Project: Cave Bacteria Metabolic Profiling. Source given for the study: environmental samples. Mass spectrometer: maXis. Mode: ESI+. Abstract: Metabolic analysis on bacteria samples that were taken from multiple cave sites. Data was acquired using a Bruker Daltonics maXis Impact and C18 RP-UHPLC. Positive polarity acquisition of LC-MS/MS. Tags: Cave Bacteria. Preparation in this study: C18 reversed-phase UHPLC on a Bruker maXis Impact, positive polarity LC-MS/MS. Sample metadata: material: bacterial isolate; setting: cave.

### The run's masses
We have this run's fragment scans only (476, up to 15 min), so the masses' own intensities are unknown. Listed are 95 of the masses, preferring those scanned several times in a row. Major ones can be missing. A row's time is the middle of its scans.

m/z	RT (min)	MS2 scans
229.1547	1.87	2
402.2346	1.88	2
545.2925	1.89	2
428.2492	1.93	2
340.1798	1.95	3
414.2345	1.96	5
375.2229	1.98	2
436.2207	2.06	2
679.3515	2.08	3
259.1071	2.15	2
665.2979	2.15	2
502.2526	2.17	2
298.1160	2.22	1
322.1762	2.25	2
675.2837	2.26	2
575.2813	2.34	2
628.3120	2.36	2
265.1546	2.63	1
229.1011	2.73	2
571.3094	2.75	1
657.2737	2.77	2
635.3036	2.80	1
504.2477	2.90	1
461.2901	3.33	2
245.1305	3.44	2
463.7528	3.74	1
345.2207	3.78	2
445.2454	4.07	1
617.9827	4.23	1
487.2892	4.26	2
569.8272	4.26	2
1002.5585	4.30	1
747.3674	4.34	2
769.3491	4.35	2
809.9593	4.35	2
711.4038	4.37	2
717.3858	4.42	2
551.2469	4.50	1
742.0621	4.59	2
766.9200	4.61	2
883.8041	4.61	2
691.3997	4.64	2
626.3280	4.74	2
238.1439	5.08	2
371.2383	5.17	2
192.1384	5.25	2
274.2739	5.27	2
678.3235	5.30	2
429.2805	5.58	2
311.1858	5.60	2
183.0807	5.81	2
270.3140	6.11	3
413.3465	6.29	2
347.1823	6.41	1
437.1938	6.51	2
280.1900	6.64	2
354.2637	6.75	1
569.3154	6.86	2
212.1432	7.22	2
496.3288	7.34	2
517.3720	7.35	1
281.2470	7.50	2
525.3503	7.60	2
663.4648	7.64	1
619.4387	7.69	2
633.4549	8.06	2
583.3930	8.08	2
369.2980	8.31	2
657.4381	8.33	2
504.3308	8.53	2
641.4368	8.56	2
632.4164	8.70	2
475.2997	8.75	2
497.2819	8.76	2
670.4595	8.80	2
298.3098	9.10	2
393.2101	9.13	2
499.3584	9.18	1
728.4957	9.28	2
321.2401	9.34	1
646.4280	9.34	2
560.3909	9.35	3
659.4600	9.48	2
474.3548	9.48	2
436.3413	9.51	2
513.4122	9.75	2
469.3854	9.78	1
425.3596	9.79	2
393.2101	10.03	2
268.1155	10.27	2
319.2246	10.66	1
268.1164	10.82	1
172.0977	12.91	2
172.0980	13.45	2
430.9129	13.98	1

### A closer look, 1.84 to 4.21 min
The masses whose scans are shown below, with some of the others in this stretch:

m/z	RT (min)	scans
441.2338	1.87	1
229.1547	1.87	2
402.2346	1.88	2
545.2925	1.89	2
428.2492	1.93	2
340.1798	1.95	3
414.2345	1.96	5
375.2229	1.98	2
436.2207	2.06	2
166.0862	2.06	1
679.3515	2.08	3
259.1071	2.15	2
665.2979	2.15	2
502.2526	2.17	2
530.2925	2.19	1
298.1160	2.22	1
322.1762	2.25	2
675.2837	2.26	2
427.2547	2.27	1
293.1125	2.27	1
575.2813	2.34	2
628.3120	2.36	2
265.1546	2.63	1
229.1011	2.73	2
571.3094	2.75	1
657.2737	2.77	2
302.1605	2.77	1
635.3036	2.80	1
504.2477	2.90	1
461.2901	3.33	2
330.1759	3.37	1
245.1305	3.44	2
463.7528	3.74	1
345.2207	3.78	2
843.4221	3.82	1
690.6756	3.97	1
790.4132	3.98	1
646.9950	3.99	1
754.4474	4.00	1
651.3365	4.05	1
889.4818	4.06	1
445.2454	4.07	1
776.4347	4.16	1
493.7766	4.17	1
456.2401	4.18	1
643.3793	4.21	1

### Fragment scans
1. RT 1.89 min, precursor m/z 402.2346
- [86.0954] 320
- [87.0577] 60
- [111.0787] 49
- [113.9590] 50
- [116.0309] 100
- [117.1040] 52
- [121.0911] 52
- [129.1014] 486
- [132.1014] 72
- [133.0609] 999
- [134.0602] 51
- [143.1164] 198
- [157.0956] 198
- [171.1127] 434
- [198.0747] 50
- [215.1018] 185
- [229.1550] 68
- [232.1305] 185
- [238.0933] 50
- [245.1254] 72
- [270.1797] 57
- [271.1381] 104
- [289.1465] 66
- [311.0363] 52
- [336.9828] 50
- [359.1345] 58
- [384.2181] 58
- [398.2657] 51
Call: C17H32N5O6+; most likely C17H31N5O6 as [M+H]+. No structure assigned. (p = 0.95).
Chance of each structure for C17H31N5O6 [M+H]+: CC(C)CC(N)C(=O)NCC(=O)NC(C(=O)NC(CC(N)=O)C(=O)O)C(C)C (in silico): 7% | CCC(C)C(N)C(=O)NCC(=O)NC(C(=O)NC(CC(N)=O)C(=O)O)C(C)C (in silico): 6% | not listed: 87%
Peak assignments: 86.0954: C5H12N+ | 117.1040: C5H13N2O+ | 129.1014: C6H13N2O+ | 132.1014: C6H14NO2+ | 133.0609: C4H9N2O3+ | 134.0602: C8H8NO+ | 171.1127: C8H15N2O2+ | 215.1018: C9H15N2O4+ | 229.1550: C11H21N2O3+ | 232.1305: C9H18N3O4+ | 245.1254: C9H17N4O4+ | 271.1381: C11H19N4O4+

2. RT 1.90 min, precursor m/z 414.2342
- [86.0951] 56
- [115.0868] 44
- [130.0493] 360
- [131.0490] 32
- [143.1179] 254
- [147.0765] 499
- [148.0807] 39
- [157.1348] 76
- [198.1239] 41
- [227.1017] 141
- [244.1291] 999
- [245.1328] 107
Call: C18H32N5O6+; most likely C18H31N5O6 as [M+H]+. No structure assigned. (p = 0.98). Class: Polypeptides.
Chance of each structure for C18H31N5O6 [M+H]+: CCC(C)C(NC(=O)CN)C(=O)N1CCCC1C(=O)NC(CCC(N)=O)C(=O)O (in silico): 11% | CC(C)CC(NC(=O)CN)C(=O)N1CCCC1C(=O)NC(CCC(N)=O)C(=O)O (in silico): 5% | not listed: 84%
Peak assignments: 86.0951: C5H12N+ | 115.0868: C5H11N2O+ | 130.0493: C5H8NO3+ | 143.1179: C7H15N2O+ | 147.0765: C5H11N2O3+ | 157.1348: C8H17N2O+ | 198.1239: C9H16N3O2+ | 227.1017: C10H15N2O4+ | 244.1291: C10H18N3O4+

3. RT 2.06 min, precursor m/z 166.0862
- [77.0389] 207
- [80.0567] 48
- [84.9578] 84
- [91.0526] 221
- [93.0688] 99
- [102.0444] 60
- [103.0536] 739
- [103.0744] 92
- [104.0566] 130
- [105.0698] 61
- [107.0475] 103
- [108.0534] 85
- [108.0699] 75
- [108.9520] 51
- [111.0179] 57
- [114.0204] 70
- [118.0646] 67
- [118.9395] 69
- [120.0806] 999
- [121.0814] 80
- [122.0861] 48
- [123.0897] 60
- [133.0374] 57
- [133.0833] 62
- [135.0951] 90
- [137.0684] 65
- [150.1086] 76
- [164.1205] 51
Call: [M+H]+ of C9H11NO2. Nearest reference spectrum Phenylalanine, NC(Cc1ccccc1)C(=O)O; the fit is partial, so an isomer is as likely.
Peak assignments: 77.0389: C6H5+ loss of C3H7NO2 | 91.0526: C7H7+ loss of C2H5NO2 | 93.0688: C7H9+ loss of C2H3NO2 | 103.0536: C8H7+ loss of CH5NO2 | 107.0475: C7H7O+ loss of C2H5NO | 118.0646: C8H8N+ loss of CH4O2 | 120.0806: C8H10N+ loss of CH2O2

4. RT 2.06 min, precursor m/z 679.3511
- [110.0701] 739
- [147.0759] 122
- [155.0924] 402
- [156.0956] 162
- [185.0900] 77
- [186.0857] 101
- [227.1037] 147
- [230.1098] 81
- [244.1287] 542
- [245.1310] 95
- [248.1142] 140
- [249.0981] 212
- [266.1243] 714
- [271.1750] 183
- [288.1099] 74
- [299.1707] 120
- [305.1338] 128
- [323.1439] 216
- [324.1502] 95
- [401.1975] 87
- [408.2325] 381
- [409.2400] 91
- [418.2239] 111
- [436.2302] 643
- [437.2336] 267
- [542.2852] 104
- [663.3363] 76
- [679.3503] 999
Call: C29H47N10O9+; most likely C29H46N10O9 as [M+H]+. No structure assigned. (p = 0.96).
Chance of each structure for C29H46N10O9 [M+H]+: CC(C)CC(NC(=O)CNC(=O)C(CCC(N)=O)NC(=O)C(N)Cc1cnc[nH]1)C(=O)N1CCCC1C(=O)NC(CCC(N)=O)C(=O)O: 46% | CCC(C)C(NC(=O)CNC(=O)C(CCC(N)=O)NC(=O)C(N)Cc1cnc[nH]1)C(=O)N1CCCC1C(=O)NC(CCC(N)=O)C(=O)O (in silico): 5% | not listed: 49%
Peak assignments: 110.0701: C5H8N3+ | 147.0759: C5H11N2O3+ | 155.0924: C6H11N4O+ | 679.3503: C29H47N10O9+ precursor

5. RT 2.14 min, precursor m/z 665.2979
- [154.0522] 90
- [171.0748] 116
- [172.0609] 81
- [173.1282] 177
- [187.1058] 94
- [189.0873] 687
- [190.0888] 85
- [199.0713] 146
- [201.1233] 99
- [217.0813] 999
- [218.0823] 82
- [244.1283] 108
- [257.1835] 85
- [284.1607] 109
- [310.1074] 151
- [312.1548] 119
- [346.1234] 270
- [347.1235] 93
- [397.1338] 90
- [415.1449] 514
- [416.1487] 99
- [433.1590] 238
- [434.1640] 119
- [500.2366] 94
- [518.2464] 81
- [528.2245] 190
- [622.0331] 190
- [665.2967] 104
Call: C26H45N6O14+; most likely C26H44N6O14 as [M+H]+. No structure assigned. (p = 0.91).
Peak assignments: 173.1282: C8H17N2O2+ | 201.1233: C9H17N2O3+ | 244.1283: C10H18N3O4+ | 257.1835: C13H25N2O3+ | 284.1607: C13H22N3O4+ | 665.2967: C26H45N6O14+ precursor

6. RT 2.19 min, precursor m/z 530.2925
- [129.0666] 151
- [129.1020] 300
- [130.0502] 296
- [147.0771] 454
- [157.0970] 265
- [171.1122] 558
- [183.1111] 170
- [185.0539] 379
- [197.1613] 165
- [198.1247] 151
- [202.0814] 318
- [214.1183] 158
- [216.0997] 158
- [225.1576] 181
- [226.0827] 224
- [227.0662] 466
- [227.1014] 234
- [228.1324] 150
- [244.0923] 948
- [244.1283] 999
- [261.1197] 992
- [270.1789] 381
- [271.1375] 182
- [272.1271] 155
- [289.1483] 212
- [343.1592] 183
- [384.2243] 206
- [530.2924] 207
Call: C22H40N7O8+; most likely C22H39N7O8 as [M+H]+. No structure assigned. (p = 0.92). Class: Polypeptides.
Chance of each structure for C22H39N7O8 [M+H]+: CCC(C)C(N)C(=O)NCC(=O)NC(C(=O)NC(CC(N)=O)C(=O)NC(CCC(N)=O)C(=O)O)C(C)C: 13% | CC(C)CC(N)C(=O)NCC(=O)NC(C(=O)NC(CC(N)=O)C(=O)NC(CCC(N)=O)C(=O)O)C(C)C (in silico): 3% | not listed: 84%
Peak assignments: 129.0666: C5H9N2O2+ | 129.1020: C6H13N2O+ | 130.0502: C5H8NO3+ | 147.0771: C5H11N2O3+ | 157.0970: C7H13N2O2+ | 171.1122: C8H15N2O2+ | 198.1247: C9H16N3O2+ | 214.1183: C9H16N3O3+ | 261.1197: C9H17N4O5+ | 530.2924: C22H40N7O8+ precursor

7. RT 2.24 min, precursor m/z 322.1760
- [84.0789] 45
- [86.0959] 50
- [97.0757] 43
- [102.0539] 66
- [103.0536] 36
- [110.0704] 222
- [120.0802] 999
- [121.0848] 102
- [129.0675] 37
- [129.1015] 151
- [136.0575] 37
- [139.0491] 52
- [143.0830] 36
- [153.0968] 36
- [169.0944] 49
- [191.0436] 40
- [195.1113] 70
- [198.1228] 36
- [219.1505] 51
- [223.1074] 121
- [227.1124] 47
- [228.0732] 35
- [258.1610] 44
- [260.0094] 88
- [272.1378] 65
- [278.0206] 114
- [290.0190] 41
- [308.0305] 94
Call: C16H24N3O4+; most likely C16H23N3O4 as [M+H]+. No structure assigned. (p = 0.95).
Peak assignments: 86.0959: C5H12N+ | 97.0757: C5H9N2+ | 102.0539: C4H8NO2+ | 110.0704: C5H8N3+ | 120.0802: C8H10N+ | 129.1015: C6H13N2O+ | 139.0491: C6H7N2O2+ | 195.1113: C10H15N2O2+ | 219.1505: C13H19N2O+ | 223.1074: C11H15N2O3+ loss of C5H9NO | 258.1610: C15H20N3O+ loss of CH2O2 + H2O | 272.1378: C15H18N3O2+

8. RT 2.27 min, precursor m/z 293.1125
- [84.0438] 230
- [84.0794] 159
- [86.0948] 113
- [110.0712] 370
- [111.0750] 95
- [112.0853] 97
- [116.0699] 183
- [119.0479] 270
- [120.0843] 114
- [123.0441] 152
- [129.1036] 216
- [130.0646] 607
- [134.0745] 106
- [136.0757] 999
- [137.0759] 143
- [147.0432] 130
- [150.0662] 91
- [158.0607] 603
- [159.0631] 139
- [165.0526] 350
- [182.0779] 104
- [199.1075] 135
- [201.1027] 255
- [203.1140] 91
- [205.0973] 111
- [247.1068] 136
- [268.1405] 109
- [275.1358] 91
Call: C14H17N2O5+; most likely C14H16N2O5 as [M+H]+. No structure assigned. (p = 0.70).
Chance of each structure for C14H18N2O6 [M+H-H2O]+: Glutamyltyrosine, NC(CCC(=O)NC(Cc1ccc(O)cc1)C(=O)O)C(=O)O: 14% | alpha-Glutamyl-Tyrosine, NC(CCC(=O)O)C(=O)NC(Cc1ccc(O)cc1)C(=O)O: 5% | not listed: 81%
Peak assignments: 84.0438: C4H6NO+ | 84.0794: C5H10N+ | 86.0948: C5H12N+ | 116.0699: C5H10NO2+ | 119.0479: C8H7O+ | 123.0441: C7H7O2+ | 129.1036: C6H13N2O+ | 130.0646: C9H8N+ | 136.0757: C8H10NO+ | 147.0432: C9H7O2+ | 158.0607: C10H8NO+ | 165.0526: C4H9N2O5+ | 201.1027: C12H13N2O+ loss of C2H4O4 | 205.0973: C11H13N2O2+ loss of C3H4O3 | 247.1068: C13H15N2O3+ loss of CH2O2

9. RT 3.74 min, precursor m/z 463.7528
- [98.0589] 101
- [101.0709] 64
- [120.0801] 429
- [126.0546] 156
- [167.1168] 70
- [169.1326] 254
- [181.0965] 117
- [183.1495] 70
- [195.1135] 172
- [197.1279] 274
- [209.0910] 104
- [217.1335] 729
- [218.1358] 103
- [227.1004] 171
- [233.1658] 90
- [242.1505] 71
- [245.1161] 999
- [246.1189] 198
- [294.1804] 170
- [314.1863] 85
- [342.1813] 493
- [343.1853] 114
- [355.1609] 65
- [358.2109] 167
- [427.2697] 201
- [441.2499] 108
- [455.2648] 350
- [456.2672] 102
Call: Small ions: 101.0709 C4H9N2O+.

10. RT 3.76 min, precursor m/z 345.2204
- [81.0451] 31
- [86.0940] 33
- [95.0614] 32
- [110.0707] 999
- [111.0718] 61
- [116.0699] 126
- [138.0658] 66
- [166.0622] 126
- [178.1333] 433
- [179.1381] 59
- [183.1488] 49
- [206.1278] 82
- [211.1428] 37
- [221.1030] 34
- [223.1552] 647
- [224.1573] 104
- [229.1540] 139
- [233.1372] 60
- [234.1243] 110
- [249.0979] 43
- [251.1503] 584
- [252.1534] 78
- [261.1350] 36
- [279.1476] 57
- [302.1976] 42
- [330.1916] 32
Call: Likely magnesium adduct ion: MgC13H34N2O5Na+. (p = 0.51)

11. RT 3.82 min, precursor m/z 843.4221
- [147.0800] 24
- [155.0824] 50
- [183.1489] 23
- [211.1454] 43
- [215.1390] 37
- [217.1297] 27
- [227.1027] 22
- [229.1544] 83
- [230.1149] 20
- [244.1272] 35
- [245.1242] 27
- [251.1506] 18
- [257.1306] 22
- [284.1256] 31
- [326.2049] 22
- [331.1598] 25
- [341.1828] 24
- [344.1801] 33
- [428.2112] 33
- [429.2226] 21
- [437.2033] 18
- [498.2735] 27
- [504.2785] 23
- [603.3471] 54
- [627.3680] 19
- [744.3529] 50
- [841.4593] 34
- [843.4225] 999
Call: C38H60N8NaO12+; most likely C38H60N8O12 as [M+Na]+. No structure assigned. This ion alone may not settle the call. (p = 0.81)

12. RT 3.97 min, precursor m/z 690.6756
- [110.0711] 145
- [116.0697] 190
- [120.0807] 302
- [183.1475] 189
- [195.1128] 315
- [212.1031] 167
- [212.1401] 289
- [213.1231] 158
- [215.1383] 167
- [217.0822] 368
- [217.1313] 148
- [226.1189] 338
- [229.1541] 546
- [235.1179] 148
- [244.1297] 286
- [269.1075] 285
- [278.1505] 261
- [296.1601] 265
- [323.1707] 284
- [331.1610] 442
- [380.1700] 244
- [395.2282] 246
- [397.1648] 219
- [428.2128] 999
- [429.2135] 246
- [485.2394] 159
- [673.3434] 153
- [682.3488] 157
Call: Small ions: 116.0697 C5H10NO2+.

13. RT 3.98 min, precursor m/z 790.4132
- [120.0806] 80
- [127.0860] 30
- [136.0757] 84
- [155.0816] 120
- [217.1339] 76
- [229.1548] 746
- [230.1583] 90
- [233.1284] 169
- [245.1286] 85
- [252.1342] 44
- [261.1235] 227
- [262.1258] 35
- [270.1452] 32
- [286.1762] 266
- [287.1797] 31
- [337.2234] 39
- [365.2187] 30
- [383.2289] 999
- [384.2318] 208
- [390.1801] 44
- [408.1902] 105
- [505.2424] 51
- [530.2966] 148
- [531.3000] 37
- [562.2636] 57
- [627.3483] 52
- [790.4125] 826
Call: Likely CCC(C)C(NC(=O)C1CCCN1C(=O)CNC(=O)C1CCCN1C(=O)C(Cc1ccccc1)NC(=O)C1CCCN1C(=O)C(N)Cc1ccc(O)cc1)C(=O)O or a close isomer (C41H55N7O9, [M+H]+). (p = 0.73).
Peak assignments: 120.0806: C8H10N+ | 136.0757: C8H10NO+ | 155.0816: C7H11N2O2+ | 217.1339: C13H17N2O+ | 229.1548: C11H21N2O3+ | 233.1284: C13H17N2O2+ | 245.1286: C14H17N2O2+ | 252.1342: C12H18N3O3+ | 261.1235: C14H17N2O3+ | 790.4125: C41H56N7O9+ precursor

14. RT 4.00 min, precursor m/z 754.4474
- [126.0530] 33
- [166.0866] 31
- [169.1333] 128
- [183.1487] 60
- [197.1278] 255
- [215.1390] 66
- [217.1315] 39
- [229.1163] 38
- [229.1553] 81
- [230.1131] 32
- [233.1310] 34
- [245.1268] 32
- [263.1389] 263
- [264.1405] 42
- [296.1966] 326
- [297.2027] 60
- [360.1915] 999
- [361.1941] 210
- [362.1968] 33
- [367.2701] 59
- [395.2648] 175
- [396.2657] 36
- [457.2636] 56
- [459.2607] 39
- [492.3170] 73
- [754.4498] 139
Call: C39H60N7O8+; most likely C39H59N7O8 as [M+H]+. No structure assigned. (p = 0.87).
Chance of each structure for C39H59N7O8 [M+H]+: CC(C)C(N)C(=O)N1CCCC1C(=O)NC(C(=O)NC(C(=O)N1CCCC1C(=O)N1CCCC1C(=O)NC(Cc1ccccc1)C(=O)O)C(C)C)C(C)C (in silico): 12% | not listed: 88%
Peak assignments: 169.1333: C9H17N2O+ | 183.1487: C10H19N2O+ | 197.1278: C10H17N2O2+ | 215.1390: C10H19N2O3+ | 229.1553: C11H21N2O3+ | 263.1389: C14H19N2O3+ | 754.4498: C39H60N7O8+ precursor

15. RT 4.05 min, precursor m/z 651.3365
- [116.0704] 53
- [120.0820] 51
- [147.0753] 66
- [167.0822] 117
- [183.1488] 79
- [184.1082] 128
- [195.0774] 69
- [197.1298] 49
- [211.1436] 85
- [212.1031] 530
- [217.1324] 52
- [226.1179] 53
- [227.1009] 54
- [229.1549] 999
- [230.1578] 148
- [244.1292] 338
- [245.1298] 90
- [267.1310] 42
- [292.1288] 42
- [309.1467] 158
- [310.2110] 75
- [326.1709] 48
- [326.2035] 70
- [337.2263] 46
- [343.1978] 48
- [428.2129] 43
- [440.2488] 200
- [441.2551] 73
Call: C30H47N6O10+; most likely C30H46N6O10 as [M+H]+. No structure assigned. A better scan would help confirm this. (p = 0.86).
Peak assignments: 116.0704: C5H10NO2+ | 120.0820: C8H10N+ | 167.0822: C8H11N2O2+ | 183.1488: C10H19N2O+ | 184.1082: C8H14N3O2+ | 195.0774: C9H11N2O3+ | 197.1298: C10H17N2O2+ | 211.1436: C11H19N2O2+ | 212.1031: C9H14N3O3+ | 217.1324: C13H17N2O+ | 226.1179: C10H16N3O3+ | 229.1549: C11H21N2O3+ | 244.1292: C10H18N3O4+ | 326.2035: C11H28N5O6+ | 428.2129: C18H30N5O7+

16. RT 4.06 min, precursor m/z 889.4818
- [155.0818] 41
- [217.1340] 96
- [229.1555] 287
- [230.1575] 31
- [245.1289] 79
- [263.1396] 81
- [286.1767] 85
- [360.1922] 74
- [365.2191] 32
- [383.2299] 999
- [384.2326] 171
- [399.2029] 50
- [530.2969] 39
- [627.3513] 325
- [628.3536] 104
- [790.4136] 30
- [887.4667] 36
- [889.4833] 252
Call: [M+H]+ of C46H64N8O10; a weak lead is CCC(C)C(NC(=O)C1CCCN1C(=O)CNC(=O)C1CCCN1C(=O)C(Cc1ccccc1)NC(=O)C1CCCN1C(=O)C(Cc1ccc(O)cc1)NC(=O)C(N)C(C)C)C(=O)O or something close to it. (p = 0.51).
Chance of each structure for C46H64N8O10 [M+H]+: CCC(C)C(NC(=O)C1CCCN1C(=O)CNC(=O)C1CCCN1C(=O)C(Cc1ccccc1)NC(=O)C1CCCN1C(=O)C(Cc1ccc(O)cc1)NC(=O)C(N)C(C)C)C(=O)O: 38% | not listed: 62%
Peak assignments: 155.0818: C7H11N2O2+ | 217.1340: C13H17N2O+ | 229.1555: C11H21N2O3+ | 889.4833: C46H65N8O10+ precursor

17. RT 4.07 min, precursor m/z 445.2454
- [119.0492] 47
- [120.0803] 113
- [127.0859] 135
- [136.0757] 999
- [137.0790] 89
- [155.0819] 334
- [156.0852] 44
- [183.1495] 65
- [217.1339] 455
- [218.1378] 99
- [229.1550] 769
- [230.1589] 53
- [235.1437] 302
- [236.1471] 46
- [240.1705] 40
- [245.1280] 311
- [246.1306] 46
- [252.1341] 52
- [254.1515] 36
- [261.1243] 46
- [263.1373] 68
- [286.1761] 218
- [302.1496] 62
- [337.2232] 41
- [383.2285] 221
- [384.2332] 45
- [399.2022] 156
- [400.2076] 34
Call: Ranked ion formulas (unconfirmed): C23H33N4O5+, score 0.09. Mass differences fit C2H6O to 399.2022.

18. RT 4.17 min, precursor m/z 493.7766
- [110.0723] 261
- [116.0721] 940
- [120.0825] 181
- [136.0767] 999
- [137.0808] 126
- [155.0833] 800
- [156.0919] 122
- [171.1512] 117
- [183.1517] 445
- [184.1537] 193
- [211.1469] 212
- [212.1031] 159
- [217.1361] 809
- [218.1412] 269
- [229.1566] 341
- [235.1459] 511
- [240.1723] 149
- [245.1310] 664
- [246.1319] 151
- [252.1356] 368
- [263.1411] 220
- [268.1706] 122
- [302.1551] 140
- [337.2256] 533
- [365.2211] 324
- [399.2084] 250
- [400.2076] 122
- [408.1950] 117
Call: Small ions: 171.1512 C9H19N2O+, 116.0721 C5H10NO2+.

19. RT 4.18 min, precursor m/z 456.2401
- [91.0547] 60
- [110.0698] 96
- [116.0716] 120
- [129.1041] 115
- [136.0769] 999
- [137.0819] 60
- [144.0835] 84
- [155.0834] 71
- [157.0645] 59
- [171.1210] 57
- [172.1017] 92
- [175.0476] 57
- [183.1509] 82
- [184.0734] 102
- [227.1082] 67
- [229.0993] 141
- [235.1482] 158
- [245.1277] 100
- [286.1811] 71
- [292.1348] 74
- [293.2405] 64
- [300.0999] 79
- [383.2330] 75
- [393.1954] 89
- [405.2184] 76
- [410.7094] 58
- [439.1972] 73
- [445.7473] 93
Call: Small ions: 129.1041 C6H13N2O+, 116.0716 C5H10NO2+.

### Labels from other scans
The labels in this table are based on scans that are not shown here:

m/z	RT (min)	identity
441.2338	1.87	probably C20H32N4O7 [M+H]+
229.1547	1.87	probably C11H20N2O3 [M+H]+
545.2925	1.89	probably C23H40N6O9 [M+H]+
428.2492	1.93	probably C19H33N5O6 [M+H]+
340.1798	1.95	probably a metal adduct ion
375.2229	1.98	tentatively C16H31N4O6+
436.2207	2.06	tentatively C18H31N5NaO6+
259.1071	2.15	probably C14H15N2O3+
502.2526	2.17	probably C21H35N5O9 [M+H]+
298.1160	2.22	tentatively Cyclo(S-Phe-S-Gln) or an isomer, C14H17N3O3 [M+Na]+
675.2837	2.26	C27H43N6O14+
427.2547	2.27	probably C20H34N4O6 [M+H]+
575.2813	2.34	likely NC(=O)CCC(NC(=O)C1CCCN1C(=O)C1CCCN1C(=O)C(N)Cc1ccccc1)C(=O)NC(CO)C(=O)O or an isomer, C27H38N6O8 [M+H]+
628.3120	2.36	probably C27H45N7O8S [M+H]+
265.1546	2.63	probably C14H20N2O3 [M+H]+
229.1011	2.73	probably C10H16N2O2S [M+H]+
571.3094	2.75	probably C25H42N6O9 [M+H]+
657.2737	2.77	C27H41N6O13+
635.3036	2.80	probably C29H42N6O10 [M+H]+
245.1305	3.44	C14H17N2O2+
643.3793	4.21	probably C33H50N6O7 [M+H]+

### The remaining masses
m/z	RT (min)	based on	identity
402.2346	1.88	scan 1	probably C17H31N5O6 [M+H]+
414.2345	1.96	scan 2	probably C18H31N5O6 [M+H]+
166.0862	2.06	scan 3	tentatively Phenylalanine or an isomer, C9H11NO2 [M+H]+
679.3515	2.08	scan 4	probably C29H46N10O9 [M+H]+
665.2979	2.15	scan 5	probably C26H44N6O14 [M+H]+
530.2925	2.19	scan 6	probably C22H39N7O8 [M+H]+
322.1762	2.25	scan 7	probably C16H23N3O4 [M+H]+
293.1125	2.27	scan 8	probably C14H16N2O5 [M+H]+
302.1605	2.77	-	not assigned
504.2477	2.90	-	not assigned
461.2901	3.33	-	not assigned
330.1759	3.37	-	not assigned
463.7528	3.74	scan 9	not assigned
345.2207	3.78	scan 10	probably a magnesium adduct ion
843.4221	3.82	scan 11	probably C38H60N8O12 [M+Na]+
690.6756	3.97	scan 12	not assigned
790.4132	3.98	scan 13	likely CCC(C)C(NC(=O)C1CCCN1C(=O)CNC(=O)C1CCCN1C(=O)C(Cc1ccccc1)NC(=O)C1CCCN1C(=O)C(N)Cc1ccc(O)cc1)C(=O)O or an isomer, C41H55N7O9 [M+H]+
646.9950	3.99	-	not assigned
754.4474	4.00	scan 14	probably C39H59N7O8 [M+H]+
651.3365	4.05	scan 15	probably C30H46N6O10 [M+H]+
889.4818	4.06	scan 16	tentatively CCC(C)C(NC(=O)C1CCCN1C(=O)CNC(=O)C1CCCN1C(=O)C(Cc1ccccc1)NC(=O)C1CCCN1C(=O)C(Cc1ccc(O)cc1)NC(=O)C(N)C(C)C)C(=O)O or an isomer, C46H64N8O10 [M+H]+
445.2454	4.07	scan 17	not assigned
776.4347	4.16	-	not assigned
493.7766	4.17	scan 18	not assigned
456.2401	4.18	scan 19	not assigned